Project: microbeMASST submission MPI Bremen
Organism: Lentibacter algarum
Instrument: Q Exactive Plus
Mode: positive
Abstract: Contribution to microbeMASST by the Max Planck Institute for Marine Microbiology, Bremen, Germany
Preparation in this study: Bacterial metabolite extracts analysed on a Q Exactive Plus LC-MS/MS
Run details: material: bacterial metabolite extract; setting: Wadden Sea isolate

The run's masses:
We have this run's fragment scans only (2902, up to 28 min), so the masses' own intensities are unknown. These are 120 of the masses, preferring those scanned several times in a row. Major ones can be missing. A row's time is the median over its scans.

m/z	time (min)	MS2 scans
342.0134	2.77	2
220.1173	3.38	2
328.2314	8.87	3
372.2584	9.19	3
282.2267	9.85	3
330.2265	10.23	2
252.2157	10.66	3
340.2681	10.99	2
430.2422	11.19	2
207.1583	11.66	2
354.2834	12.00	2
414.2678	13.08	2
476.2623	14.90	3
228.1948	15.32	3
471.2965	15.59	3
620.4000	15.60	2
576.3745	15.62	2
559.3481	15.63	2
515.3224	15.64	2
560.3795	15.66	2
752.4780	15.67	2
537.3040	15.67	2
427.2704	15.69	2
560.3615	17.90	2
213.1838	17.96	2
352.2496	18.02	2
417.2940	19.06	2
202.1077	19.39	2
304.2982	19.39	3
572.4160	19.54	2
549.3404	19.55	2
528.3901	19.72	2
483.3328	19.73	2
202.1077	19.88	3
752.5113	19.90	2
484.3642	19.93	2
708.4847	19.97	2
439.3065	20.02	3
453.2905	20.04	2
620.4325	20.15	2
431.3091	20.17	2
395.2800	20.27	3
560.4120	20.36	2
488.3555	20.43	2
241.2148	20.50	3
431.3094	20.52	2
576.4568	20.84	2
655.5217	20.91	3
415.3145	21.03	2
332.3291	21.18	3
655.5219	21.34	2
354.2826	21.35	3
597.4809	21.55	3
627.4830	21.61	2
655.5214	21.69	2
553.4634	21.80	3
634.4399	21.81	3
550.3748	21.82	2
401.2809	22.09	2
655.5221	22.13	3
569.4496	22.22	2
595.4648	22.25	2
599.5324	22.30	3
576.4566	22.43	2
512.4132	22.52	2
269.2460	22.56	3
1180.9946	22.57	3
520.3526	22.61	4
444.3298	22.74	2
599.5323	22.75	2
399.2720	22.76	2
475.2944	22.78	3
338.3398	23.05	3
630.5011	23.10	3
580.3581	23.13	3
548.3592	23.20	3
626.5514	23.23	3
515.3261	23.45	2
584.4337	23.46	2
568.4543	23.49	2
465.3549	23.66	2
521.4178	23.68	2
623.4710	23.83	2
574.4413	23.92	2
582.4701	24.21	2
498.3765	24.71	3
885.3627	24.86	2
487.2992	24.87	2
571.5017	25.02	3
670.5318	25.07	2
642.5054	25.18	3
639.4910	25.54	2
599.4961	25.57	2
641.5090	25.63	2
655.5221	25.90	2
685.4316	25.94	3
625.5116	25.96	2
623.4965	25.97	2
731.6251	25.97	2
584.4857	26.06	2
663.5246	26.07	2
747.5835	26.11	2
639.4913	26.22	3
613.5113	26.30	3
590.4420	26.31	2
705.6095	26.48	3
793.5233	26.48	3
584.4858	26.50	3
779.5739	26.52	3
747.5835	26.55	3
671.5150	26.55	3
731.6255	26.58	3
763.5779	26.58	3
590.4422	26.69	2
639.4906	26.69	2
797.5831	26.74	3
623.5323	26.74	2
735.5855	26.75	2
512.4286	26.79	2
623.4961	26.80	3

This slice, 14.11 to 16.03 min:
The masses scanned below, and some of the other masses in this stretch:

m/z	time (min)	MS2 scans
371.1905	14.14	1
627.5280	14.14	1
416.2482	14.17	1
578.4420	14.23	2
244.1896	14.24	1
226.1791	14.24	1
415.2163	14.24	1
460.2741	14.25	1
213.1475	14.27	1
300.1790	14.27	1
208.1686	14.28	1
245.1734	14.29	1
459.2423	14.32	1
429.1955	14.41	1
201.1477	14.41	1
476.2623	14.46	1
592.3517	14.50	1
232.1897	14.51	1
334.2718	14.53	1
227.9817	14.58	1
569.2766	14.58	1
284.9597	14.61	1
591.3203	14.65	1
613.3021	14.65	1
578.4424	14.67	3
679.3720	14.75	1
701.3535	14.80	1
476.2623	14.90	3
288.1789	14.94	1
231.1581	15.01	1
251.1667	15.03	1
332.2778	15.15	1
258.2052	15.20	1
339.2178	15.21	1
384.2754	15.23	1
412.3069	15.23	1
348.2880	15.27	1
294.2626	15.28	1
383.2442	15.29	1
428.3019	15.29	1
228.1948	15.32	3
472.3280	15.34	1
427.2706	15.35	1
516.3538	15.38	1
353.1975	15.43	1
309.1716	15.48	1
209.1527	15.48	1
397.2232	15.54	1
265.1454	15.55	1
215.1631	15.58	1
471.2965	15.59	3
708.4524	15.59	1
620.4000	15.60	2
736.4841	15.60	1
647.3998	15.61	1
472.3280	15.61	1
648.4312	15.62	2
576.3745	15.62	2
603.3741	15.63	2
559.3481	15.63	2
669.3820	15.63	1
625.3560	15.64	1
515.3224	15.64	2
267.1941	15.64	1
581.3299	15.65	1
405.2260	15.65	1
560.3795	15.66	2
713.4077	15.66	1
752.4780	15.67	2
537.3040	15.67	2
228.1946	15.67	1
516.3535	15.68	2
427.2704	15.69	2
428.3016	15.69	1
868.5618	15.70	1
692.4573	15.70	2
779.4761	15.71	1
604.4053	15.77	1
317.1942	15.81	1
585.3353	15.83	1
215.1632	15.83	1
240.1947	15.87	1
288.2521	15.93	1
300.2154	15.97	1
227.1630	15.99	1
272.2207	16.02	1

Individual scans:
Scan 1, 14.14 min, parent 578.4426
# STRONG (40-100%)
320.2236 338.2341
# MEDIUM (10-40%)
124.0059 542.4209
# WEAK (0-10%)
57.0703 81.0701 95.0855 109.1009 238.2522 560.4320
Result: C31H64NO6S+; most likely C31H63NO6S as [M+H]+. No structure assigned. Confidence 0.99. Class: Fatty Acyls.
Candidates for C31H63NO6S [M+H]+, with the chance of each:
CCCCCCCCCCCCCC(O)C(=O)NC(CS(=O)(=O)O)C(O)CCCCCCCCCCCCC: 12%
CC(C)CCCCCCCCCCC(O)C(=O)NC(CS(=O)(=O)O)C(O)CCCCCCCCCCC(C)C (in silico): 8%
none of these: 80%
Peak assignments:
m/z 542.4209 C31H60NO4S+ (loss of 2 H2O)
m/z 338.2341 C16H36NO4S+
m/z 320.2236 C16H34NO3S+
m/z 124.0059 C2H6NO3S+

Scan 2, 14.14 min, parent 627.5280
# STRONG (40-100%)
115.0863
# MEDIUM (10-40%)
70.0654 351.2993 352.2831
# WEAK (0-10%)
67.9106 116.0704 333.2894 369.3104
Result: C36H71N2O6+; most likely C36H70N2O6 as [M+H]+. No structure assigned. Confidence 0.92. Class: Carboxylic acids and derivatives.
Peak assignments:
m/z 369.3104 C21H41N2O3+
m/z 352.2831 C21H38NO3+
m/z 351.2993 C21H39N2O2+
m/z 333.2894 C21H37N2O+
m/z 116.0704 C5H10NO2+
m/z 115.0863 C5H11N2O+
m/z 70.0654 C4H8N+

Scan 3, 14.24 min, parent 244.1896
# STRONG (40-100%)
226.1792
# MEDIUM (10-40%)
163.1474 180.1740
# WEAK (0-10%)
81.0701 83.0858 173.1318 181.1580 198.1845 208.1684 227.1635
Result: C13H26NO3+; most likely C13H25NO3 as [M+H]+. No structure assigned. Confidence 0.98. Class: Fatty Acyls.
Candidates for C13H25NO3 [M+H]+, with the chance of each:
13-amino-13-oxotridecanoic acid, NC(=O)CCCCCCCCCCCC(=O)O (in silico): 21%
none of these: 79%
Peak assignments:
m/z 226.1792 C13H24NO2+ (loss of H2O)
m/z 208.1684 C13H22NO+ (loss of 2 H2O)
m/z 198.1845 C12H24NO+ (loss of CH2O2)
m/z 181.1580 C12H21O+ (loss of CH5NO2)
m/z 180.1740 C12H22N+ (loss of CH2O2 + H2O)
m/z 173.1318 C13H17+
m/z 163.1474 C12H19+
m/z 81.0701 C6H9+ (loss of C7H17NO3)

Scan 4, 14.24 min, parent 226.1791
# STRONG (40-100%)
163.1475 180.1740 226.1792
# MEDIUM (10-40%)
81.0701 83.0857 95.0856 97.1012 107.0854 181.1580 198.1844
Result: Comes out with scan 3, and together they fit one molecule, C13H25NO3, as [M+H]+ there and [M+H-H2O]+ here. That would make the ion C13H24NO2+.
Peak assignments:
m/z 226.1792 C13H24NO2+ precursor
m/z 198.1844 C12H24NO+ (loss of CO)
m/z 181.1580 C12H21O+ (loss of CH3NO)
m/z 180.1740 C12H22N+ (loss of CH2O2)
m/z 163.1475 C12H19+ (loss of CH5NO2)
m/z 107.0854 C8H11+ (loss of C5H13NO2)
m/z 97.1012 C7H13+ (loss of C6H11NO2)
m/z 95.0856 C7H11+ (loss of C6H13NO2)
m/z 83.0857 C6H11+ (loss of C7H13NO2)
m/z 81.0701 C6H9+ (loss of C7H15NO2)

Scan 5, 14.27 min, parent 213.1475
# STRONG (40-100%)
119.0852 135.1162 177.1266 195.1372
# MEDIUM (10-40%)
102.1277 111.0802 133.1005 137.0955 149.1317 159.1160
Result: C12H21O3+; most likely C12H20O3 as [M+H]+. No structure assigned. Confidence 0.87.
Peak assignments:
m/z 195.1372 C12H19O2+ (loss of H2O)
m/z 177.1266 C12H17O+ (loss of 2 H2O)
m/z 159.1160 C12H15+ (loss of 3 H2O)
m/z 149.1317 C11H17+ (loss of CH2O2 + H2O)
m/z 137.0955 C9H13O+ (loss of C3H8O2)
m/z 135.1162 C10H15+ (loss of C2H6O3)
m/z 133.1005 C10H13+
m/z 119.0852 C9H11+
m/z 111.0802 C7H11O+ (loss of C5H10O2)

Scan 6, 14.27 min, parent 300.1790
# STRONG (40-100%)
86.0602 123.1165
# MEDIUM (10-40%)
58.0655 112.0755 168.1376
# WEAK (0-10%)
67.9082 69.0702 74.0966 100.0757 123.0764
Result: Ion formula C15H26NO5+; adduct and structure open. Confidence 1.00.
Peak assignments:
m/z 168.1376 C10H18NO+ (loss of C5H8O4)
m/z 123.1165 C9H15+ (loss of C6H11NO5)
m/z 112.0755 C6H10NO+ (loss of C9H16O4)
m/z 100.0757 C5H10NO+
m/z 86.0602 C4H8NO+
m/z 74.0966 C4H12N+
m/z 58.0655 C3H8N+

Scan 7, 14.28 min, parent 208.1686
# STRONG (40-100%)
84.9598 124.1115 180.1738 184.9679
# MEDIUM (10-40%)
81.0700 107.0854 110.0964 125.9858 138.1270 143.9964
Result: Tentative composition C13H22NO+. Confidence 0.58.
Candidates for C13H23NO2 [M+H-H2O]+, with the chance of each:
12-cyanododecanoic acid, N#CCCCCCCCCCCCC(=O)O: 12%
none of these: 88%
Peak assignments:
m/z 180.1738 C12H22N+ (loss of CO)
m/z 138.1270 C9H16N+ (loss of C4H6O)
m/z 124.1115 C8H14N+ (loss of C5H8O)
m/z 110.0964 C7H12N+ (loss of C6H10O)
m/z 107.0854 C8H11+ (loss of C5H11NO)
m/z 81.0700 C6H9+ (loss of C7H13NO)

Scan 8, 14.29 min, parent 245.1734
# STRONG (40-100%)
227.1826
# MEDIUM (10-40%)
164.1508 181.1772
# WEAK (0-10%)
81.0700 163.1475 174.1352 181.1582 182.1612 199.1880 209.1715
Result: Tentative composition C13H25O4+. Some main peaks are unassigned, so the spectrum may be mixed.

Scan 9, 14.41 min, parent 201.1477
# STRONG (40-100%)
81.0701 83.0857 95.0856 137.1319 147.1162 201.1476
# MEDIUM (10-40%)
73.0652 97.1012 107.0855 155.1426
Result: Level 3: related to the [M+H-H2O]+ ion of Brassylic acid, O=C(O)CCCCCCCCCCCC(=O)O, with -C2H2 (-26.0157 Da). That gives C11H21O3+. The scaffold is a hypothesis.
Peak assignments:
m/z 201.1476 C11H21O3+ precursor
m/z 155.1426 C10H19O+ (loss of CH2O2)
m/z 147.1162 C11H15+ (loss of 3 H2O)
m/z 137.1319 C10H17+ (loss of CH2O2 + H2O)
m/z 107.0855 C8H11+
m/z 97.1012 C7H13+ (loss of C4H8O3)
m/z 95.0856 C7H11+ (loss of C4H10O3)
m/z 83.0857 C6H11+ (loss of C5H10O3)
m/z 81.0701 C6H9+ (loss of C5H12O3)
m/z 73.0652 C4H9O+ (loss of C7H12O2)

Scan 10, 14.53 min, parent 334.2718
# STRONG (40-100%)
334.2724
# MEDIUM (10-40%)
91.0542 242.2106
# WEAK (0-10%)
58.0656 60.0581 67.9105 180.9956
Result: C21H36NO2+; most likely C21H36NO2 as [M]+. No structure assigned. Confidence 0.98. Class: Benzene and substituted derivatives.
Candidates for C21H36NO2 [M]+, with the chance of each:
C[N+](C)(CCCCCCCCCCCC(=O)O)Cc1ccccc1 (in silico): 20%
none of these: 80%
Peak assignments:
m/z 334.2724 C21H36NO2+ precursor
m/z 242.2106 C14H28NO2+ (loss of C7H8)
m/z 91.0542 C7H7+
m/z 58.0656 C3H8N+

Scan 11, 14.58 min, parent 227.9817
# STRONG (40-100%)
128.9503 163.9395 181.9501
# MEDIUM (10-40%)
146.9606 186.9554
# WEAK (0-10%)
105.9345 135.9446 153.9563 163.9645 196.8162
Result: Likely inorganic or metal-containing ion. Confidence 0.80.

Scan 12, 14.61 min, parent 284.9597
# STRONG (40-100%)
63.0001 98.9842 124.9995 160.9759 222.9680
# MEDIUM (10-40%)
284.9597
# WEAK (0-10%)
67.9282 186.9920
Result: C6H12Cl3O4P, seen as [M+H]+. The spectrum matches Tris(2-chloroethyl) phosphate, O=P(OCCCl)(OCCCl)OCCCl (MSI level 2). Belongs to Organic phosphoric acids and derivatives.

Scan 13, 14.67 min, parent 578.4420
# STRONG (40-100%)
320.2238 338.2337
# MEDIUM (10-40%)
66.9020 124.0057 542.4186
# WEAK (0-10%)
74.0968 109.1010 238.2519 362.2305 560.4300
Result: C31H64NO6S+; most likely C31H63NO6S as [M+H]+. No structure assigned. Confidence 0.97. Class: Fatty Acyls.
Candidates for C31H63NO6S [M+H]+, with the chance of each:
CCCCCCCCCCCCCC(O)C(=O)NC(CS(=O)(=O)O)C(O)CCCCCCCCCCCCC: 12%
CC(C)CCCCCCCCCCC(O)C(=O)NC(CS(=O)(=O)O)C(O)CCCCCCCCCCC(C)C (in silico): 8%
none of these: 80%
Peak assignments:
m/z 320.2238 C16H34NO3S+
m/z 124.0057 C2H6NO3S+

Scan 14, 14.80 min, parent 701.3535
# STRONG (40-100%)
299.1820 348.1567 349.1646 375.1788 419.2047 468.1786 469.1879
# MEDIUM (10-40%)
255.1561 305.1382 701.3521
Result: Candidate ion formulas, none certain: C42H48F3N2O4+ 0.84. If right, neutral C42H47F3N2O4, [M+H]+. Under C42H48F3N2O4+: fragments: 469.1879 C30H24F3N2+, 468.1786 C27H25F3NO3+.

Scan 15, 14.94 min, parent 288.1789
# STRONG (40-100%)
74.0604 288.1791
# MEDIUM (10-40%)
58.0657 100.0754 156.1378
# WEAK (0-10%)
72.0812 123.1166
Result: C14H26NO5+; most likely C14H25NO5 as [M+H]+. No structure assigned. Confidence 0.99.
Candidates for C14H25NO5 [M+H]+, with the chance of each:
COC(=O)CCC(=O)OC1CC(C)(C)N(O)C(C)(C)C1: 16%
CC1(C)CC(OC(=O)CCCC(=O)O)CC(C)(C)N1O (in silico): 11%
CC(CC(=O)O)C(=O)OC1CC(C)(C)N(O)C(C)(C)C1: 4%
none of these: 69%
Peak assignments:
m/z 288.1791 C14H26NO5+ precursor
m/z 156.1378 C9H18NO+ (loss of C5H8O4)
m/z 123.1166 C9H15+ (loss of C5H11NO5)
m/z 100.0754 C5H10NO+ (loss of C9H16O4)
m/z 74.0604 C3H8NO+
m/z 72.0812 C4H10N+
m/z 58.0657 C3H8N+

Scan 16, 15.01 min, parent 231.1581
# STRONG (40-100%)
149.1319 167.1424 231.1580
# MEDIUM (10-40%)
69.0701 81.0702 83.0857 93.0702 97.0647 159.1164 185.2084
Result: C12H23O4+; most likely C12H22O4 as [M+H]+. No structure assigned. Confidence 0.96.
Candidates for C12H22O4 [M+H]+, with the chance of each:
Dodecanedioic acid, O=C(O)CCCCCCCCCCC(=O)O: 39%
none of these: 61%
Peak assignments:
m/z 231.1580 C12H23O4+ precursor
m/z 167.1424 C11H19O+ (loss of CH2O2 + H2O)
m/z 159.1164 C12H15+
m/z 149.1319 C11H17+
m/z 97.0647 C6H9O+ (loss of C6H14O3)
m/z 93.0702 C7H9+
m/z 83.0857 C6H11+ (loss of C6H12O4)
m/z 81.0702 C6H9+ (loss of C6H14O4)
m/z 69.0701 C5H9+ (loss of C7H14O4)

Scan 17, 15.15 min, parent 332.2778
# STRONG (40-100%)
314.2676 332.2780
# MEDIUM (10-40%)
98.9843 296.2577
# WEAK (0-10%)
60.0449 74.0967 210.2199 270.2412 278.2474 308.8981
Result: C18H38NO4+; most likely C18H37NO4 as [M+H]+. No structure assigned. Confidence 0.97.
Candidates for C18H37NO4 [M+H]+, with the chance of each:
CCCCCCCCCCCCC(O)C1NC(CO)C(O)C1O: 21%
batzellaside A, CCCCCCCCCCC(O)CC1CC(O)C(O)C(CO)N1: 18%
1-dodecyl-2-(hydroxymethyl)piperidine-3,4,5-triol, CCCCCCCCCCCCN1CC(O)C(O)C(O)C1CO: 7%
CCCCCCCCCCC(O)CC1NC(CO)C(O)CC1O (in silico): 3%
none of these: 51%
Peak assignments:
m/z 332.2780 C18H38NO4+ precursor
m/z 314.2676 C18H36NO3+ (loss of H2O)
m/z 296.2577 C18H34NO2+ (loss of 2 H2O)
m/z 278.2474 C18H32NO+ (loss of 3 H2O)
m/z 74.0967 C4H12N+

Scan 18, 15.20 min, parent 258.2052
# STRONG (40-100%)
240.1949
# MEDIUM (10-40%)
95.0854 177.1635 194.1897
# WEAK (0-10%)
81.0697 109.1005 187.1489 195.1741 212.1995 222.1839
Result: C14H28NO3+; most likely C14H27NO3 as [M+H]+. No structure assigned. Confidence 0.96. Class: Fatty Acyls.
Candidates for C14H27NO3 [M+H]+, with the chance of each:
14-amino-14-oxotetradecanoic acid, NC(=O)CCCCCCCCCCCCC(=O)O (in silico): 12%
14-amino-7-oxotetradecanoic acid, NCCCCCCCC(=O)CCCCCC(=O)O: 6%
none of these: 82%
Peak assignments:
m/z 240.1949 C14H26NO2+ (loss of H2O)
m/z 195.1741 C13H23O+ (loss of CH5NO2)
m/z 194.1897 C13H24N+ (loss of CH2O2 + H2O)
m/z 177.1635 C13H21+
m/z 109.1005 C8H13+ (loss of C6H15NO3)
m/z 95.0854 C7H11+ (loss of C7H17NO3)

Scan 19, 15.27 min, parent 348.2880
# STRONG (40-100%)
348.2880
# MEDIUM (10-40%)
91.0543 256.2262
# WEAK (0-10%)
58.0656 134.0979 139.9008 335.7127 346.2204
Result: C22H38NO2+; most likely C22H38NO2 as [M]+. No structure assigned. Confidence 0.96. Class: Benzene and substituted derivatives.
Candidates for C22H38NO2 [M]+, with the chance of each:
C[N+](C)(CCCCCCCCCCCCC(=O)O)Cc1ccccc1 (in silico): 16%
Benzyl-(1-methoxycarbonyl-undecyl)-dimethyl-ammonium, CCCCCCCCCCC(C(=O)OC)[N+](C)(C)Cc1ccccc1: 7%
none of these: 77%
Peak assignments:
m/z 348.2880 C22H38NO2+ precursor
m/z 256.2262 C15H30NO2+ (loss of C7H8)
m/z 91.0543 C7H7+
m/z 58.0656 C3H8N+

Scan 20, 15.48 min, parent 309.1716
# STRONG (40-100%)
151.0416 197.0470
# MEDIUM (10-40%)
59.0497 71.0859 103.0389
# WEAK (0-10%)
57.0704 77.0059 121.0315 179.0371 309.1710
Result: Formula only (level 4): ion C14H29O5S+; adduct uncertain.
Peak assignments:
m/z 309.1710 C14H29O5S+ precursor
m/z 197.0470 C6H13O5S+ (loss of C8H16)
m/z 179.0371 C6H11O4S+ (loss of C8H18O)
m/z 151.0416 C5H11O3S+ (loss of C9H18O2)
m/z 121.0315 C4H9O2S+ (loss of C10H20O3)
m/z 103.0389 C4H7O3+
m/z 77.0059 C2H5OS+
m/z 71.0859 C5H11+
m/z 59.0497 C3H7O+
m/z 57.0704 C4H9+

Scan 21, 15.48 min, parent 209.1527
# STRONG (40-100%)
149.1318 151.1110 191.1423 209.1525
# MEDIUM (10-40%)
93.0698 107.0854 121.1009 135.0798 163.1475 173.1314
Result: Ion formula C13H21O2+; adduct and structure open. Confidence 1.00.
Peak assignments:
m/z 209.1525 C13H21O2+ precursor
m/z 191.1423 C13H19O+ (loss of H2O)
m/z 173.1314 C13H17+ (loss of 2 H2O)
m/z 163.1475 C12H19+ (loss of CH2O2)
m/z 151.1110 C10H15O+ (loss of C3H6O)
m/z 149.1318 C11H17+ (loss of C2H4O2)
m/z 135.0798 C9H11O+ (loss of C4H10O)
m/z 121.1009 C9H13+ (loss of C4H8O2)
m/z 107.0854 C8H11+ (loss of C5H10O2)
m/z 93.0698 C7H9+ (loss of C6H12O2)

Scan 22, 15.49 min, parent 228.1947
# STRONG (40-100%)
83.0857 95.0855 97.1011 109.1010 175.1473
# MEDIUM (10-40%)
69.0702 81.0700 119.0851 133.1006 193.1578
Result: Ion formula C13H26NO2+; adduct and structure open. Confidence 1.00. Class: Fatty Acyls.
Peak assignments:
m/z 193.1578 C13H21O+ (loss of H2O + NH3)
m/z 175.1473 C13H19+ (loss of 2 H2O + NH3)
m/z 133.1006 C10H13+
m/z 119.0851 C9H11+
m/z 109.1010 C8H13+ (loss of C5H13NO2)
m/z 97.1011 C7H13+ (loss of C6H13NO2)
m/z 95.0855 C7H11+ (loss of C6H15NO2)
m/z 83.0857 C6H11+ (loss of C7H15NO2)
m/z 81.0700 C6H9+ (loss of C7H17NO2)
m/z 69.0702 C5H9+ (loss of C8H17NO2)

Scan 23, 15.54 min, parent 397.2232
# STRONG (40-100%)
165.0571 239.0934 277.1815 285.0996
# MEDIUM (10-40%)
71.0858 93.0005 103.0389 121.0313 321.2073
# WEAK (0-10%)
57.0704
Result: Low-mass fragments fit 103.0389 C4H7O3+, 71.0858 C5H11+, 57.0704 C4H9+. Candidate ion formulas, none certain: C20H34N2O4P+ 0.24; C21H34ClN2O3+ 0.10.

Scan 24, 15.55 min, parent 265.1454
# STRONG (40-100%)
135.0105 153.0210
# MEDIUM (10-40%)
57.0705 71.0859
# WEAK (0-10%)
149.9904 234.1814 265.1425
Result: C12H25O4S+; most likely C12H24O4S as [M+H]+. No structure assigned. Confidence 0.97.
Peak assignments:
m/z 153.0210 C4H9O4S+ (loss of C8H16)
m/z 135.0105 C4H7O3S+ (loss of C8H18O)
m/z 71.0859 C5H11+ (loss of C7H14O4S)
m/z 57.0705 C4H9+

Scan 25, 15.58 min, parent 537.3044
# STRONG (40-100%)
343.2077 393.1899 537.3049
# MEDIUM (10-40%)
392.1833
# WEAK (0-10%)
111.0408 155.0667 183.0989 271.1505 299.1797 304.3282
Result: Tentative composition C24H50NaO9S+. Another ion of the same compound would help confirm this. Confidence 0.79.
Peak assignments:
m/z 537.3049 C24H50NaO9S+ precursor
m/z 393.1899 C16H34NaO7S+ (loss of C8H16O2)
m/z 343.2077 C16H32NaO6+ (loss of C8H18O3S)

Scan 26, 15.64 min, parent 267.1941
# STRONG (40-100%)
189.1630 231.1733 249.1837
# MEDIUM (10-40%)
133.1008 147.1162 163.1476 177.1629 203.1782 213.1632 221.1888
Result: C16H27O3+; most likely C16H26O3 as [M+H]+. No structure assigned. Confidence 0.94.
Peak assignments:
m/z 249.1837 C16H25O2+ (loss of H2O)
m/z 231.1733 C16H23O+ (loss of 2 H2O)
m/z 221.1888 C15H25O+ (loss of CH2O2)
m/z 213.1632 C16H21+ (loss of 3 H2O)
m/z 203.1782 C15H23+ (loss of CH2O2 + H2O)
m/z 189.1630 C14H21+ (loss of C2H6O3)
m/z 177.1629 C13H21+ (loss of C3H6O3)
m/z 163.1476 C12H19+ (loss of C4H8O3)
m/z 147.1162 C11H15+ (loss of C5H12O3)
m/z 133.1008 C10H13+ (loss of C6H14O3)

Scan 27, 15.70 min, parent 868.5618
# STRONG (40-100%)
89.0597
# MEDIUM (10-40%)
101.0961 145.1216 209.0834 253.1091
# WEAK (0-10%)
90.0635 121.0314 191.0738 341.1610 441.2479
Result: Low-mass fragments fit 101.0961 C6H13O+, 89.0597 C4H9O2+.

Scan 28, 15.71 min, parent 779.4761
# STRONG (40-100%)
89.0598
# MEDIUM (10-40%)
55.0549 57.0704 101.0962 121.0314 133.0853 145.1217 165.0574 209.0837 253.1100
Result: Low-mass fragments fit 101.0962 C6H13O+, 89.0598 C4H9O2+, 57.0704 C4H9+, 55.0549 C4H7+.

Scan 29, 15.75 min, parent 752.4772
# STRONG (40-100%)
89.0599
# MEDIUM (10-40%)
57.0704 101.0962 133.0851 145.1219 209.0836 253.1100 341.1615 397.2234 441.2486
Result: Low-mass fragments fit 145.1219 C8H17O2+, 101.0962 C6H13O+, 89.0599 C4H9O2+, 57.0704 C4H9+.

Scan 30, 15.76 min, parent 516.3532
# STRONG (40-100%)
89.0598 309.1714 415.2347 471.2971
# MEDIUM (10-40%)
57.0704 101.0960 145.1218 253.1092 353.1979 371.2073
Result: C24H54NO8S+; most likely C24H50O8S as [M+NH4]+. No structure assigned. Confidence 0.72.
Peak assignments:
m/z 471.2971 C22H47O8S+ (loss of C2H7N)
m/z 415.2347 C18H39O8S+ (loss of C6H15N)
m/z 145.1218 C8H17O2+
m/z 101.0960 C6H13O+
m/z 89.0598 C4H9O2+
m/z 57.0704 C4H9+

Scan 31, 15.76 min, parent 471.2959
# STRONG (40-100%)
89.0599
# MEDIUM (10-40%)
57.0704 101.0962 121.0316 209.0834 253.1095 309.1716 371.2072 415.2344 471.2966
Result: Losses from the precursor: C4H8 to 415.2344. Low-mass fragments fit 101.0962 C6H13O+, 89.0599 C4H9O2+, 57.0704 C4H9+.

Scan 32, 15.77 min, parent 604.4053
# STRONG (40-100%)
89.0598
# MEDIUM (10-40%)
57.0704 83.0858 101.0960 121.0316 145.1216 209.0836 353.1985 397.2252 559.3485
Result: Tentative composition C28H62NO10S+. This spectrum alone may not be enough to confirm it. Confidence 0.62.
Candidates for C28H58O10S [M+NH4]+, with the chance of each:
CCCCCCCCCCCCCCCCOCCOCCOCCOCCOCCOCCOS(=O)(=O)O: 36%
none of these: 64%
Peak assignments:
m/z 559.3485 C26H55O10S+ (loss of C2H7N)
m/z 209.0836 C8H17O4S+
m/z 145.1216 C8H17O2+
m/z 121.0316 C4H9O2S+
m/z 101.0960 C6H13O+
m/z 89.0598 C4H9O2+
m/z 83.0858 C6H11+
m/z 57.0704 C4H9+

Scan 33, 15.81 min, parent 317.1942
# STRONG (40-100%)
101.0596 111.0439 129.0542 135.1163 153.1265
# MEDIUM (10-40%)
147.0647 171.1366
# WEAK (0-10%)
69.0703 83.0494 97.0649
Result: C16H29O6+; most likely C16H28O6 as [M+H]+. No structure assigned. Confidence 0.96.
Peak assignments:
m/z 153.1265 C10H17O+ (loss of C6H12O5)
m/z 147.0647 C6H11O4+ (loss of C10H18O2)
m/z 135.1163 C10H15+ (loss of C6H14O6)
m/z 129.0542 C6H9O3+ (loss of C10H20O3)
m/z 111.0439 C6H7O2+
m/z 101.0596 C5H9O2+
m/z 97.0649 C6H9O+
m/z 83.0494 C5H7O+
m/z 69.0703 C5H9+

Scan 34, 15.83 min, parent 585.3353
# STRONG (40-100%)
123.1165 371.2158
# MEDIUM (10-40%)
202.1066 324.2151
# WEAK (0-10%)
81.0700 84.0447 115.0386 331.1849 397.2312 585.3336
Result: Low-mass fragments fit 123.1165 C9H15+, 115.0386 C5H7O3+, 81.0700 C6H9+. Candidate ion formulas, none certain: C29H49N2O10+ 0.47.

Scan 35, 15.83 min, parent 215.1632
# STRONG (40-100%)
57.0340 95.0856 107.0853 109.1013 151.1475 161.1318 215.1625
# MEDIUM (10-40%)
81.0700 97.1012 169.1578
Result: C12H23O3+; most likely C12H22O3 as [M+H]+. No structure assigned. Confidence 0.85.
Peak assignments:
m/z 215.1625 C12H23O3+ precursor
m/z 169.1578 C11H21O+ (loss of CH2O2)
m/z 161.1318 C12H17+ (loss of 3 H2O)
m/z 151.1475 C11H19+ (loss of CH2O2 + H2O)
m/z 109.1013 C8H13+ (loss of C4H10O3)
m/z 107.0853 C8H11+
m/z 97.1012 C7H13+ (loss of C5H10O3)
m/z 95.0856 C7H11+ (loss of C5H12O3)
m/z 81.0700 C6H9+ (loss of C6H14O3)
m/z 57.0340 C3H5O+ (loss of C9H18O2)

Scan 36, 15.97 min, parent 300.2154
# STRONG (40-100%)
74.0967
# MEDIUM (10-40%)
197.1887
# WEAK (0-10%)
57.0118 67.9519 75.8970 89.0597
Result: C16H30NO4+; most likely C16H29NO4 as [M+H]+. No structure assigned. Confidence 0.78.
Peak assignments:
m/z 74.0967 C4H12N+

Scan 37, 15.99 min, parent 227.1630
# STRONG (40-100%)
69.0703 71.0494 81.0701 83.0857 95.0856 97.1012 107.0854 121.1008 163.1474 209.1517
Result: Tentatively Brassylic acid, O=C(O)CCCCCCCCCCCC(=O)O or a related isomer (C13H24O4, [M+H-H2O]+). Confidence 0.64.
Peak assignments:
m/z 163.1474 C12H19+ (loss of CH2O2 + H2O)
m/z 121.1008 C9H13+ (loss of C4H10O3)
m/z 107.0854 C8H11+ (loss of C5H12O3)
m/z 97.1012 C7H13+ (loss of C6H10O3)
m/z 95.0856 C7H11+ (loss of C6H12O3)
m/z 83.0857 C6H11+ (loss of C7H12O3)
m/z 81.0701 C6H9+ (loss of C7H14O3)
m/z 71.0494 C4H7O+ (loss of C9H16O2)
m/z 69.0703 C5H9+ (loss of C8H14O3)

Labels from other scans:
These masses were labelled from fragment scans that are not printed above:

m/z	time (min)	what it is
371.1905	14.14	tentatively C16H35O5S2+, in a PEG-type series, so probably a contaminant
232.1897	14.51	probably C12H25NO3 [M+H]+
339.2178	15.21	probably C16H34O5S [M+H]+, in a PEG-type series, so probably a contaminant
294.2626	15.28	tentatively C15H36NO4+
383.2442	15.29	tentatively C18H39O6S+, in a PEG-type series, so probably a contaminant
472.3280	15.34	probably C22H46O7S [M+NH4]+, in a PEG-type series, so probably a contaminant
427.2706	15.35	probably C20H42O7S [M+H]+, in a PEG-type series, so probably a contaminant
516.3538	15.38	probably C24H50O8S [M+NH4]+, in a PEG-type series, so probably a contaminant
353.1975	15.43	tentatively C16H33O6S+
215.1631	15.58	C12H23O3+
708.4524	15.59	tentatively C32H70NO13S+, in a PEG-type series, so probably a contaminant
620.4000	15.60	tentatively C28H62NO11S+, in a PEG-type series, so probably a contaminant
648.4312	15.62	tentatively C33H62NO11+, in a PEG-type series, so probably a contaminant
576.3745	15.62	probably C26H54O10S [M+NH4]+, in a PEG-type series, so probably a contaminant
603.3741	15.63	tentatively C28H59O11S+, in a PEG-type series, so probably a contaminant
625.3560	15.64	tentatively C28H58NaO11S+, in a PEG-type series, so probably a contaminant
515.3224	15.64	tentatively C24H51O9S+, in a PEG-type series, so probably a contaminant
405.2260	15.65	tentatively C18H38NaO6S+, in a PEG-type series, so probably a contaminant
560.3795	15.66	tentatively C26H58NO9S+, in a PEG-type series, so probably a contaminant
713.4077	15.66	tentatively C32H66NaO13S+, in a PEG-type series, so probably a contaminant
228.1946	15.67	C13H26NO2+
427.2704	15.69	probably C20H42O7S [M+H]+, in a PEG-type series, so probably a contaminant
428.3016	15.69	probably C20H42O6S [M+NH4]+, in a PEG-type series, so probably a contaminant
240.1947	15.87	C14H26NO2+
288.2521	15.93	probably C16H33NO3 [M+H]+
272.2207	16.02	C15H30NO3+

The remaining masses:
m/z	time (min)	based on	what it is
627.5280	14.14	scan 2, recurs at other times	probably C36H70N2O6 [M+H]+ (perhaps background, or a peak's tail)
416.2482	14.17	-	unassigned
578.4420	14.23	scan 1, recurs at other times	probably C31H63NO6S [M+H]+ (perhaps background, or a peak's tail)
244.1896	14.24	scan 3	probably C13H25NO3 [M+H]+
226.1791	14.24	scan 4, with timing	probably [M+H-H2O]+ of the molecule that gives 244.1896 (C13H25NO3)
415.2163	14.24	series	probably a PEG-type polymer or detergent, one of a series with steps of C2H4O
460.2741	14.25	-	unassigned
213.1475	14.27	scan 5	probably C12H20O3 [M+H]+
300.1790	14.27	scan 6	C15H26NO5+
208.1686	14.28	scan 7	tentatively C13H22NO+
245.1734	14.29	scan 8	tentatively C13H25O4+ (the spectrum may be mixed)
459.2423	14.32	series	probably a PEG-type polymer or detergent, one of a series with steps of C2H4O
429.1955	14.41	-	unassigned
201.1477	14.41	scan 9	C11H21O3+
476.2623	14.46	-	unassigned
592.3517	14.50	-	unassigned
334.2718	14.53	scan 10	probably C21H36NO2 [M]+
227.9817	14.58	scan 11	probably an inorganic or metal-containing ion
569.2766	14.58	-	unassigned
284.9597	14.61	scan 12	putatively Tris(2-chloroethyl) phosphate, C6H12Cl3O4P [M+H]+, usually a lab contaminant
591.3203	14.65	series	probably a PEG-type polymer or detergent, one of a series with steps of C2H4O
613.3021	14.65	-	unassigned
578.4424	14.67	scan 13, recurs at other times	probably C31H63NO6S [M+H]+ (perhaps background, or a peak's tail)
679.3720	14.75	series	probably a PEG-type polymer or detergent, one of a series with steps of C2H4O
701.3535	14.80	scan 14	unassigned
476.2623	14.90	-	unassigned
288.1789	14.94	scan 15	probably C14H25NO5 [M+H]+
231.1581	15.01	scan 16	probably C12H22O4 [M+H]+
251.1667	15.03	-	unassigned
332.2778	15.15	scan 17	probably C18H37NO4 [M+H]+
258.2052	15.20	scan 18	probably C14H27NO3 [M+H]+
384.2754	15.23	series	probably a PEG-type polymer or detergent, one of a series with steps of C2H4O
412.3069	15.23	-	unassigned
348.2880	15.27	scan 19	probably C22H38NO2 [M]+
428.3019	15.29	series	probably a PEG-type polymer or detergent, one of a series with steps of C2H4O
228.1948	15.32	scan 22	C13H26NO2+
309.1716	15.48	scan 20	C14H29O5S+
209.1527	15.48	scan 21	C13H21O2+
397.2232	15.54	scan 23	unassigned
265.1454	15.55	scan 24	probably C12H24O4S [M+H]+
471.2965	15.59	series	probably a PEG-type polymer or detergent, one of a series with steps of C2H4O
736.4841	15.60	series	probably a PEG-type polymer or detergent, one of a series with steps of C2H4O
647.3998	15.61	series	probably a PEG-type polymer or detergent, one of a series with steps of C2H4O
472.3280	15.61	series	probably a PEG-type polymer or detergent, one of a series with steps of C2H4O
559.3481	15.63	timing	probably [M+H]+ of the molecule that gives 576.3745 (C26H54O10S), in a PEG-type series, so probably a contaminant
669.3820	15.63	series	probably a PEG-type polymer or detergent, one of a series with steps of C2H4O
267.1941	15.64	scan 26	probably C16H26O3 [M+H]+
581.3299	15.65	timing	probably [M+Na]+ of the molecule that gives 576.3745 (C26H54O10S), in a PEG-type series, so probably a contaminant
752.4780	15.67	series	probably a PEG-type polymer or detergent, one of a series with steps of C2H4O
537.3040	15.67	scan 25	tentatively C24H50NaO9S+, in a PEG-type series, so probably a contaminant
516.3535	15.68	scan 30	probably C24H50O8S [M+NH4]+, in a PEG-type series, so probably a contaminant
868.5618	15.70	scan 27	unassigned
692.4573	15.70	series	probably a PEG-type polymer or detergent, one of a series with steps of C2H4O
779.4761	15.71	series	probably a PEG-type polymer or detergent, one of a series with steps of C2H4O
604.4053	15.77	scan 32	tentatively C28H62NO10S+, in a PEG-type series, so probably a contaminant
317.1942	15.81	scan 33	probably C16H28O6 [M+H]+
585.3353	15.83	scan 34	unassigned
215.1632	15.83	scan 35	probably C12H22O3 [M+H]+
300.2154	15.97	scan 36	probably C16H29NO4 [M+H]+
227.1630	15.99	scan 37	tentatively Brassylic acid or an isomer, C13H24O4 [M+H-H2O]+, usually a lab contaminant

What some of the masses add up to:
- At 14.24 min, 2 masses probably come from one molecule, C13H25NO3: 244.1896 [M+H]+ and 226.1791 [M+H-H2O]+.
- At 15.62 min, 3 masses probably come from one molecule, C26H54O10S, in a PEG-type series, so probably a contaminant: 576.3745 [M+NH4]+, 559.3481 [M+H]+ and 581.3299 [M+Na]+.